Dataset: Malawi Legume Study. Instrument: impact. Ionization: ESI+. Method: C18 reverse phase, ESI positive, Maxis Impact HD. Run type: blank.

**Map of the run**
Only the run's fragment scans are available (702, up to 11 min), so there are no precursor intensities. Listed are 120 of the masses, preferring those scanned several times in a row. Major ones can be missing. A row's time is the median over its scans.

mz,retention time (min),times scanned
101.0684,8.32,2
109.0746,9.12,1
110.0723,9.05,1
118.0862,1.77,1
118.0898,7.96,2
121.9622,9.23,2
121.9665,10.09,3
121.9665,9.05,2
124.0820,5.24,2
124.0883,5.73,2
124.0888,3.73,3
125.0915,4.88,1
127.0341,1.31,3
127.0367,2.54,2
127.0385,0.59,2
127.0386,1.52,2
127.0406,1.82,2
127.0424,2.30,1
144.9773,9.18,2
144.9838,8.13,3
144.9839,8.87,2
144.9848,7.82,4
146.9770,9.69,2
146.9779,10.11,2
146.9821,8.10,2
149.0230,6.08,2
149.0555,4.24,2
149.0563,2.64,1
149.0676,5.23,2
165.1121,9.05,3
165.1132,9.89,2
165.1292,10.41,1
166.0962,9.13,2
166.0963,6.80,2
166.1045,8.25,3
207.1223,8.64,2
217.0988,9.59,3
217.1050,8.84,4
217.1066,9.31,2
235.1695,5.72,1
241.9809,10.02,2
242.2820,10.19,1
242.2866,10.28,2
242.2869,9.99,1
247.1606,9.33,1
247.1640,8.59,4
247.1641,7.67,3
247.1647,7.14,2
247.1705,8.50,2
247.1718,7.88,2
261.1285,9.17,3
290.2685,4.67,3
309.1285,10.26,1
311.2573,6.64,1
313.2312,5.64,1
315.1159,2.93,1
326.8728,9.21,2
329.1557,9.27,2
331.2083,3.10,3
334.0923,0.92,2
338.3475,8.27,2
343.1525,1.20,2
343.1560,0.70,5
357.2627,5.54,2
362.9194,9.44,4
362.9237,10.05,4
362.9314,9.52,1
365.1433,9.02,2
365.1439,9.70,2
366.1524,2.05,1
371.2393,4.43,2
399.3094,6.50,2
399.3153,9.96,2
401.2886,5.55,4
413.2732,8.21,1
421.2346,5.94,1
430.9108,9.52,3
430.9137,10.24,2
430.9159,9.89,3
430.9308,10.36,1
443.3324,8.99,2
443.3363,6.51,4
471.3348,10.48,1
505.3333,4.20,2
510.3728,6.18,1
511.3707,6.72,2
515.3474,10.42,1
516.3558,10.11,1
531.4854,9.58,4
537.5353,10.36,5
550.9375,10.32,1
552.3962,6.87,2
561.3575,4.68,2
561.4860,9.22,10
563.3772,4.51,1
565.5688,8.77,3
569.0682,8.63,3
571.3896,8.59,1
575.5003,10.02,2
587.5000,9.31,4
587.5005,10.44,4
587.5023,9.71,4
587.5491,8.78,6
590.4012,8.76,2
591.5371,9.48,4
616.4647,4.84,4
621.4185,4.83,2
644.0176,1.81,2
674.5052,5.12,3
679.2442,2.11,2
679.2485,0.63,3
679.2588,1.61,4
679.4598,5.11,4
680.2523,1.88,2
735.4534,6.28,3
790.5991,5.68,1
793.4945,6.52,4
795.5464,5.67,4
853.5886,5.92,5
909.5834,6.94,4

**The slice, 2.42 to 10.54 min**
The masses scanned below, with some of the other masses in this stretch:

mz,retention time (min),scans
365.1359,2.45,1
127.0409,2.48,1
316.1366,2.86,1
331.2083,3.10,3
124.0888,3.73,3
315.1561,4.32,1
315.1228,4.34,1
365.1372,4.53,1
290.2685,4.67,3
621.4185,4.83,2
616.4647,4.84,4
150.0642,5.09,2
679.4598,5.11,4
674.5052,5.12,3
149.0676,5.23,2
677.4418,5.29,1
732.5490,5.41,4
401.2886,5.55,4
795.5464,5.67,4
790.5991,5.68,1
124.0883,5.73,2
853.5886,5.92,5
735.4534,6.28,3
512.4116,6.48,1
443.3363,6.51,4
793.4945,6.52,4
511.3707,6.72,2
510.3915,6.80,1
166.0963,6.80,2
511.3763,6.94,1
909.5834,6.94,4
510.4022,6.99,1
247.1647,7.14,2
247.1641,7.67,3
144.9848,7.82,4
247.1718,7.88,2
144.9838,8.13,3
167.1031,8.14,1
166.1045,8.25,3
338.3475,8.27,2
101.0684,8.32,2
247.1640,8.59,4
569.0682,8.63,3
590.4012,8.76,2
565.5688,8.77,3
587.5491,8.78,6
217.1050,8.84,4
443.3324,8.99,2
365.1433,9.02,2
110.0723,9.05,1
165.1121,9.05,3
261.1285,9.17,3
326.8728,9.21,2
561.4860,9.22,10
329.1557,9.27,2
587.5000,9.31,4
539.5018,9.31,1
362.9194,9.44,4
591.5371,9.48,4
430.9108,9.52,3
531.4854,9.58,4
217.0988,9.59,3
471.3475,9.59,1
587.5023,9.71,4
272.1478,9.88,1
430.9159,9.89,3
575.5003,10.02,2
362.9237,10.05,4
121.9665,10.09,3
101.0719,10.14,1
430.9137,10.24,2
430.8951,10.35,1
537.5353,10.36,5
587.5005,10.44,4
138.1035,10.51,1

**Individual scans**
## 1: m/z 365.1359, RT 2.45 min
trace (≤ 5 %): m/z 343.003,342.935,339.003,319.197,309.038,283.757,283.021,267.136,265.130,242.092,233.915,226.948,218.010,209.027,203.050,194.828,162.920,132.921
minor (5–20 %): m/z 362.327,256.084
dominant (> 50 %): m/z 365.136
Composition C20H22NaO5+; not identified further. Another ion of the same compound would help confirm this.

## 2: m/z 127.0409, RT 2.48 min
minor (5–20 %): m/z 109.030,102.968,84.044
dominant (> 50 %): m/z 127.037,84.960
Likely inorganic or metal-containing ion. Estimated probability 0.80.

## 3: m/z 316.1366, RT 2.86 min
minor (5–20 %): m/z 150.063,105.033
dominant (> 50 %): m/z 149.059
Ion formula probably C12H23NNaO7+. The call may need more than this one scan. Estimated probability 0.52.
Peaks:
- 105.033 = C7H5O+
- 149.059 = C9H9O2+

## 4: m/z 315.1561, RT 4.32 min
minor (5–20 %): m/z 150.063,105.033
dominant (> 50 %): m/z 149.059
Formula candidates: C14H23N2O6+, score 0.10. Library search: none.

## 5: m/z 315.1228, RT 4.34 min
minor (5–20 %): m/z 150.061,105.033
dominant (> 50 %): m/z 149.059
Likely Diethylene glycol dibenzoate, O=C(OCCOCCOC(=O)c1ccccc1)c1ccccc1 (C18H18O5, [M+H]+). This scan alone may not settle the call. Estimated probability 0.82.
Peaks:
- 105.033 = C7H5O+ benzoyl
- 149.059 = C9H9O2+ loss of C9H10O3
Possible structures for C18H18O5 [M+H]+ (probability):
- Diethylene glycol dibenzoate, O=C(OCCOCCOC(=O)c1ccccc1)c1ccccc1 (82%)
- something else (18%)

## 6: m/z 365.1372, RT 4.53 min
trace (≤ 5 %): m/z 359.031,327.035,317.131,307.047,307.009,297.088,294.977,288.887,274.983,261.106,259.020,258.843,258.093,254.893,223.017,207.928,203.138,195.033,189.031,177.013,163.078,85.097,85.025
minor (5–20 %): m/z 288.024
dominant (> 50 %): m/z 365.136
Ion formula probably C20H22NaO5+. Another ion of the same compound would help confirm this.

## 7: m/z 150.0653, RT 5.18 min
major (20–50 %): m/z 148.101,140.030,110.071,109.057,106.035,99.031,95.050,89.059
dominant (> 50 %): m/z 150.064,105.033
Small ions: 95.050 C6H7O+, 89.059 C4H9O2+. Possible markers: 89.059 (polyethylene glycol unit). No formula scored well. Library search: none.

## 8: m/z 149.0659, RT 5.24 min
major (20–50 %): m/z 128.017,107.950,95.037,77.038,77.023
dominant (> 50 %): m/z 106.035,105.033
Small ions: 77.023 C2H5O3+. No formula scored well. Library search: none.

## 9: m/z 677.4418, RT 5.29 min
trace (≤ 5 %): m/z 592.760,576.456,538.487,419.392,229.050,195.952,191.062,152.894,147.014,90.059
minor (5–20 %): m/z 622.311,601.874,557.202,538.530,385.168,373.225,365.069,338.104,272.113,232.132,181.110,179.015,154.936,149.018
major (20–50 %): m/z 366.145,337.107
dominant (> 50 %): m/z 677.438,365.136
Ion formula probably C42H61O7+. Estimated probability 0.55.
Peaks:
- 229.050 = C13H9O4+
- 337.107 = C20H17O5+
- 365.136 = C22H21O5+
- 385.168 = C22H25O6+
- 677.438 = C42H61O7+ precursor

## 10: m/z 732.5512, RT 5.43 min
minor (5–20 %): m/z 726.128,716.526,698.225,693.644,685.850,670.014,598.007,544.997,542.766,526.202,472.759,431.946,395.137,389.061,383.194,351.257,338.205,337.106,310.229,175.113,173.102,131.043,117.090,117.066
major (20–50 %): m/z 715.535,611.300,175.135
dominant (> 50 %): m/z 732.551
Ion formula probably C36H78NO13+. This scan alone may not settle the call.

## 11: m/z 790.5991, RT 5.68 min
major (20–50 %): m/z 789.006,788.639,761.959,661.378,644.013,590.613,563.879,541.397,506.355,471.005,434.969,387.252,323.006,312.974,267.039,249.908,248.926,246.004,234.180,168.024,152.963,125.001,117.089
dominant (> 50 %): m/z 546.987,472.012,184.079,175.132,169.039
Ion formula probably C43H85NO9P+. Another ion of the same compound would help confirm this. Much of the strong signal is not assigned to this ion.

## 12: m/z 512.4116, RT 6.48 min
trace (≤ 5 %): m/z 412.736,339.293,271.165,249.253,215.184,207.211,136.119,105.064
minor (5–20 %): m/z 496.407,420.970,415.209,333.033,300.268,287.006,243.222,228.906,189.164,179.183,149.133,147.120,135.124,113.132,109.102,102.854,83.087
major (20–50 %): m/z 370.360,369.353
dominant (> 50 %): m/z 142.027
[M+NH4]+ of C26H54O8; a weak lead is Dodecylheptaglycol, CCCCCCCCCCCCOCCOCCOCCOCCOCCOCCOCCO or something close to it. Estimated probability 0.53. Class: Organooxygen compounds. This scan alone may not settle the call.
Peaks:
- 109.102 = C8H13+
- 113.132 = C8H17+
- 149.133 = C11H17+
- 189.164 = C14H21+
- 207.211 = C15H27+

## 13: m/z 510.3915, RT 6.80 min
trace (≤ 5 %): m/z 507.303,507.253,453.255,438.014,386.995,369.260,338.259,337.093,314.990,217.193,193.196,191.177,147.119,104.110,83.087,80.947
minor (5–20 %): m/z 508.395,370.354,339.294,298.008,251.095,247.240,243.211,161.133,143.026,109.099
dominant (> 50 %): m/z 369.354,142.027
Ion formula probably C26H57NO6P+. Estimated probability 0.59.
Peaks:
- 142.027 = C2H9NO4P+
- 161.133 = C12H17+
- 193.196 = C14H25+
- 243.211 = C18H27+

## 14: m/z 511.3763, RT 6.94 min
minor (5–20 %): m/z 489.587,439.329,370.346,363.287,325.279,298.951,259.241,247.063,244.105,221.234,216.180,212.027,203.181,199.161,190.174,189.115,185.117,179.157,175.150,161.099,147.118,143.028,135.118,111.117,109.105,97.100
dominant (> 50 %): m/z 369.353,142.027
Ion formula probably C29H53NO4P+. The selected precursor is its M+1 isotope peak. Estimated probability 0.61.

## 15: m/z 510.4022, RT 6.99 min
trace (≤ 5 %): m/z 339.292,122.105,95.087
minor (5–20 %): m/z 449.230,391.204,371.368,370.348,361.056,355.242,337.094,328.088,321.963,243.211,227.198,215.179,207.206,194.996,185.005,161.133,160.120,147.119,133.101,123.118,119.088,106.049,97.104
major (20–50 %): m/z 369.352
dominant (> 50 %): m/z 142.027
Small ions: 161.133 C12H17+, 133.101 C10H13+, 123.118 C9H15+, 106.049 C3H8NO3+. No formula scored well. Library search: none.

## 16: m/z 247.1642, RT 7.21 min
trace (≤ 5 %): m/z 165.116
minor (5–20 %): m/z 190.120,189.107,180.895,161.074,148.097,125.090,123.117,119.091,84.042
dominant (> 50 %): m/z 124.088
Possibly a dimer of the ion at 124.088. Small ions: 148.097 C6H14NO3+. No formula scored well. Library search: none.

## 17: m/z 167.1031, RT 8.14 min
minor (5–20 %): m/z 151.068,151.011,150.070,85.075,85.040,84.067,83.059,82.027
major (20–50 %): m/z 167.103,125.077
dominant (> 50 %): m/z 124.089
No formula scored well. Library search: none.

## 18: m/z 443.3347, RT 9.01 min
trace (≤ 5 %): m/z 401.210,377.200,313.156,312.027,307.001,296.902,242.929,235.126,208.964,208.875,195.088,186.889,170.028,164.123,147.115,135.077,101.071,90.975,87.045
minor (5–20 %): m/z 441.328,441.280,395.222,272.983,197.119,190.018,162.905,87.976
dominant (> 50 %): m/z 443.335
Small ions: 101.071 C4H9N2O+, 87.045 C4H7O2+. No formula scored well. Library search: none.

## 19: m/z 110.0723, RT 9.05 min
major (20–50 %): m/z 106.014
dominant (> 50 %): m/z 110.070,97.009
Ion C5H8N3+, likely [M+H]+ of C5H7N3; structure open.

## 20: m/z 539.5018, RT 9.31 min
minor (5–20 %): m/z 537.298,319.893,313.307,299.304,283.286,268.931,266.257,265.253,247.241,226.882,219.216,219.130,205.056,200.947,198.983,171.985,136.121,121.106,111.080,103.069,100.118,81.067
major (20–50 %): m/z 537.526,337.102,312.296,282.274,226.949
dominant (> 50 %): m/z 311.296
Composition C34H67O4+; not identified further. This scan alone may not settle the call. Much of the strong signal is not assigned to this ion.

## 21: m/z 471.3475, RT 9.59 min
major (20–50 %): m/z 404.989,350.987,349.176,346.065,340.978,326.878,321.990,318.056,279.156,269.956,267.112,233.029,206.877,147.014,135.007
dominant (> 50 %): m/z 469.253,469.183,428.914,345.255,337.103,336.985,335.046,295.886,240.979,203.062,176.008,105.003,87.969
Ion formula probably C30H47O4+. This scan alone may not settle the call.

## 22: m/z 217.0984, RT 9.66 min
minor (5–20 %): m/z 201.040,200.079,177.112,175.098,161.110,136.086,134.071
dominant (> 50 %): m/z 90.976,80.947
Likely inorganic or metal-containing ion. This scan alone may not settle the call. Estimated probability 0.54.

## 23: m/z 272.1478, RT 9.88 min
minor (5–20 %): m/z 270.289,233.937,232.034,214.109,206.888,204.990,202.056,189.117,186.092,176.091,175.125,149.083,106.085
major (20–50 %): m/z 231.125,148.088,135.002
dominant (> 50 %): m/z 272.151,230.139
Formula candidates: C13H22NO5+, score 0.12. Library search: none.

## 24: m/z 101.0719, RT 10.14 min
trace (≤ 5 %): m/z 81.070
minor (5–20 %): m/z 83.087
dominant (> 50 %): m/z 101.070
Composition C4H9N2O+; not identified further. This scan alone may not settle the call.

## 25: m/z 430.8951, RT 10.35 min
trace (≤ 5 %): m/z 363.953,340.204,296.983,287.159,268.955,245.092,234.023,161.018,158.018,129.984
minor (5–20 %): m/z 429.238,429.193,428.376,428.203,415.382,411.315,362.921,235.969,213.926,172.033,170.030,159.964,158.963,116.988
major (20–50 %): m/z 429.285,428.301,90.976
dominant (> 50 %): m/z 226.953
Likely inorganic or metal-containing ion. This scan alone may not settle the call. Estimated probability 0.75.

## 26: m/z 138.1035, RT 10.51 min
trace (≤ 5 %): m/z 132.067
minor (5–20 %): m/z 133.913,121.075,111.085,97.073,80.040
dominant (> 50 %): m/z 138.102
Ion formula probably C7H12N3+. This scan alone may not settle the call.

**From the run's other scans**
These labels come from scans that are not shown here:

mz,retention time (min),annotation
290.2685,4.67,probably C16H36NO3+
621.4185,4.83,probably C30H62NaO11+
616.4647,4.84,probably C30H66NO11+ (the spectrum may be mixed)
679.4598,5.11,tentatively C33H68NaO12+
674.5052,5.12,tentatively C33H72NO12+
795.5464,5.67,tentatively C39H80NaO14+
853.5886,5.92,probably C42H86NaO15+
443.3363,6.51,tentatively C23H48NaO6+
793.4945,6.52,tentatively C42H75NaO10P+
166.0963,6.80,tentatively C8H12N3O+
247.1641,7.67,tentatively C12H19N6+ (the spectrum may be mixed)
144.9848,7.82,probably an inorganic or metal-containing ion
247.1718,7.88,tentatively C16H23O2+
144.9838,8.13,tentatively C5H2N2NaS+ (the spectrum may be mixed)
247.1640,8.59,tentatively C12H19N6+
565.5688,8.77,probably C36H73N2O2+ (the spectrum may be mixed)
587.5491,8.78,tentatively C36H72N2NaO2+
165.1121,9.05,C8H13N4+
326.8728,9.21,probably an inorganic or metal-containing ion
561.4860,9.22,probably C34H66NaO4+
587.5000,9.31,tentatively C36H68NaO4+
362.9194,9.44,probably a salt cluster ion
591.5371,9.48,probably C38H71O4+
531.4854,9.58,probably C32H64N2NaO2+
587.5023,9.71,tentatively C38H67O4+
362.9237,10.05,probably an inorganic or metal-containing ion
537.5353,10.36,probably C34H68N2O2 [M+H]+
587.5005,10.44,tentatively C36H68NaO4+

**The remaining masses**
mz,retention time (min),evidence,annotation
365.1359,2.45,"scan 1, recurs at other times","probably C20H22NaO5+ (perhaps background, or a peak's tail)"
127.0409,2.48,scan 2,probably an inorganic or metal-containing ion
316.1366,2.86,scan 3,tentatively C12H23NNaO7+
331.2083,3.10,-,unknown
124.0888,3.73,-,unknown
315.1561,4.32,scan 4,unknown
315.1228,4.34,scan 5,"likely Diethylene glycol dibenzoate, C18H18O5 [M+H]+, usually a lab contaminant"
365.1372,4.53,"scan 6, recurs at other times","tentatively C20H22NaO5+ (perhaps background, or a peak's tail)"
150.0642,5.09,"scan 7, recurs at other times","unknown (perhaps background, or a peak's tail)"
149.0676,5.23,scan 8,unknown
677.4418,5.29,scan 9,tentatively C42H61O7+
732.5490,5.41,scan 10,tentatively C36H78NO13+
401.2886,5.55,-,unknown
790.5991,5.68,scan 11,tentatively C43H85NO9P+ (the spectrum may be mixed)
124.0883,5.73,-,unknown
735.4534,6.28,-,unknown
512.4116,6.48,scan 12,"tentatively Dodecylheptaglycol or an isomer, C26H54O8 [M+NH4]+, usually a lab contaminant"
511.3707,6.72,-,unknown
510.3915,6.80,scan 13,tentatively C26H57NO6P+
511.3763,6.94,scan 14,perhaps an isotope peak of C29H53NO4P+
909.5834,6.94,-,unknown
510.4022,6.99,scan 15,unknown
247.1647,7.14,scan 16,unknown
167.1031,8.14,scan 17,unknown
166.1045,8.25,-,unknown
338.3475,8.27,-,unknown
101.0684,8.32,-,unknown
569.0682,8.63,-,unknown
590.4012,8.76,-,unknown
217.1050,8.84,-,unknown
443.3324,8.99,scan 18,unknown
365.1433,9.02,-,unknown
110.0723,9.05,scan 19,probably C5H7N3 [M+H]+
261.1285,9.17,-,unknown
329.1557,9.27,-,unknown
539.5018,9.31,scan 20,probably C34H67O4+ (the spectrum may be mixed)
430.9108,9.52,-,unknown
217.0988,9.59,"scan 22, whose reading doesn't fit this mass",unknown
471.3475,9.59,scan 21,tentatively C30H47O4+
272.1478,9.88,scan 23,unknown
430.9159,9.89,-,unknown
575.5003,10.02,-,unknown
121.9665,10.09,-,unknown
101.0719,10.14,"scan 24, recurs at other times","probably C4H9N2O+ (perhaps background, or a peak's tail)"
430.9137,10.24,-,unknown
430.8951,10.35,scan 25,probably an inorganic or metal-containing ion
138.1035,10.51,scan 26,tentatively C7H12N3+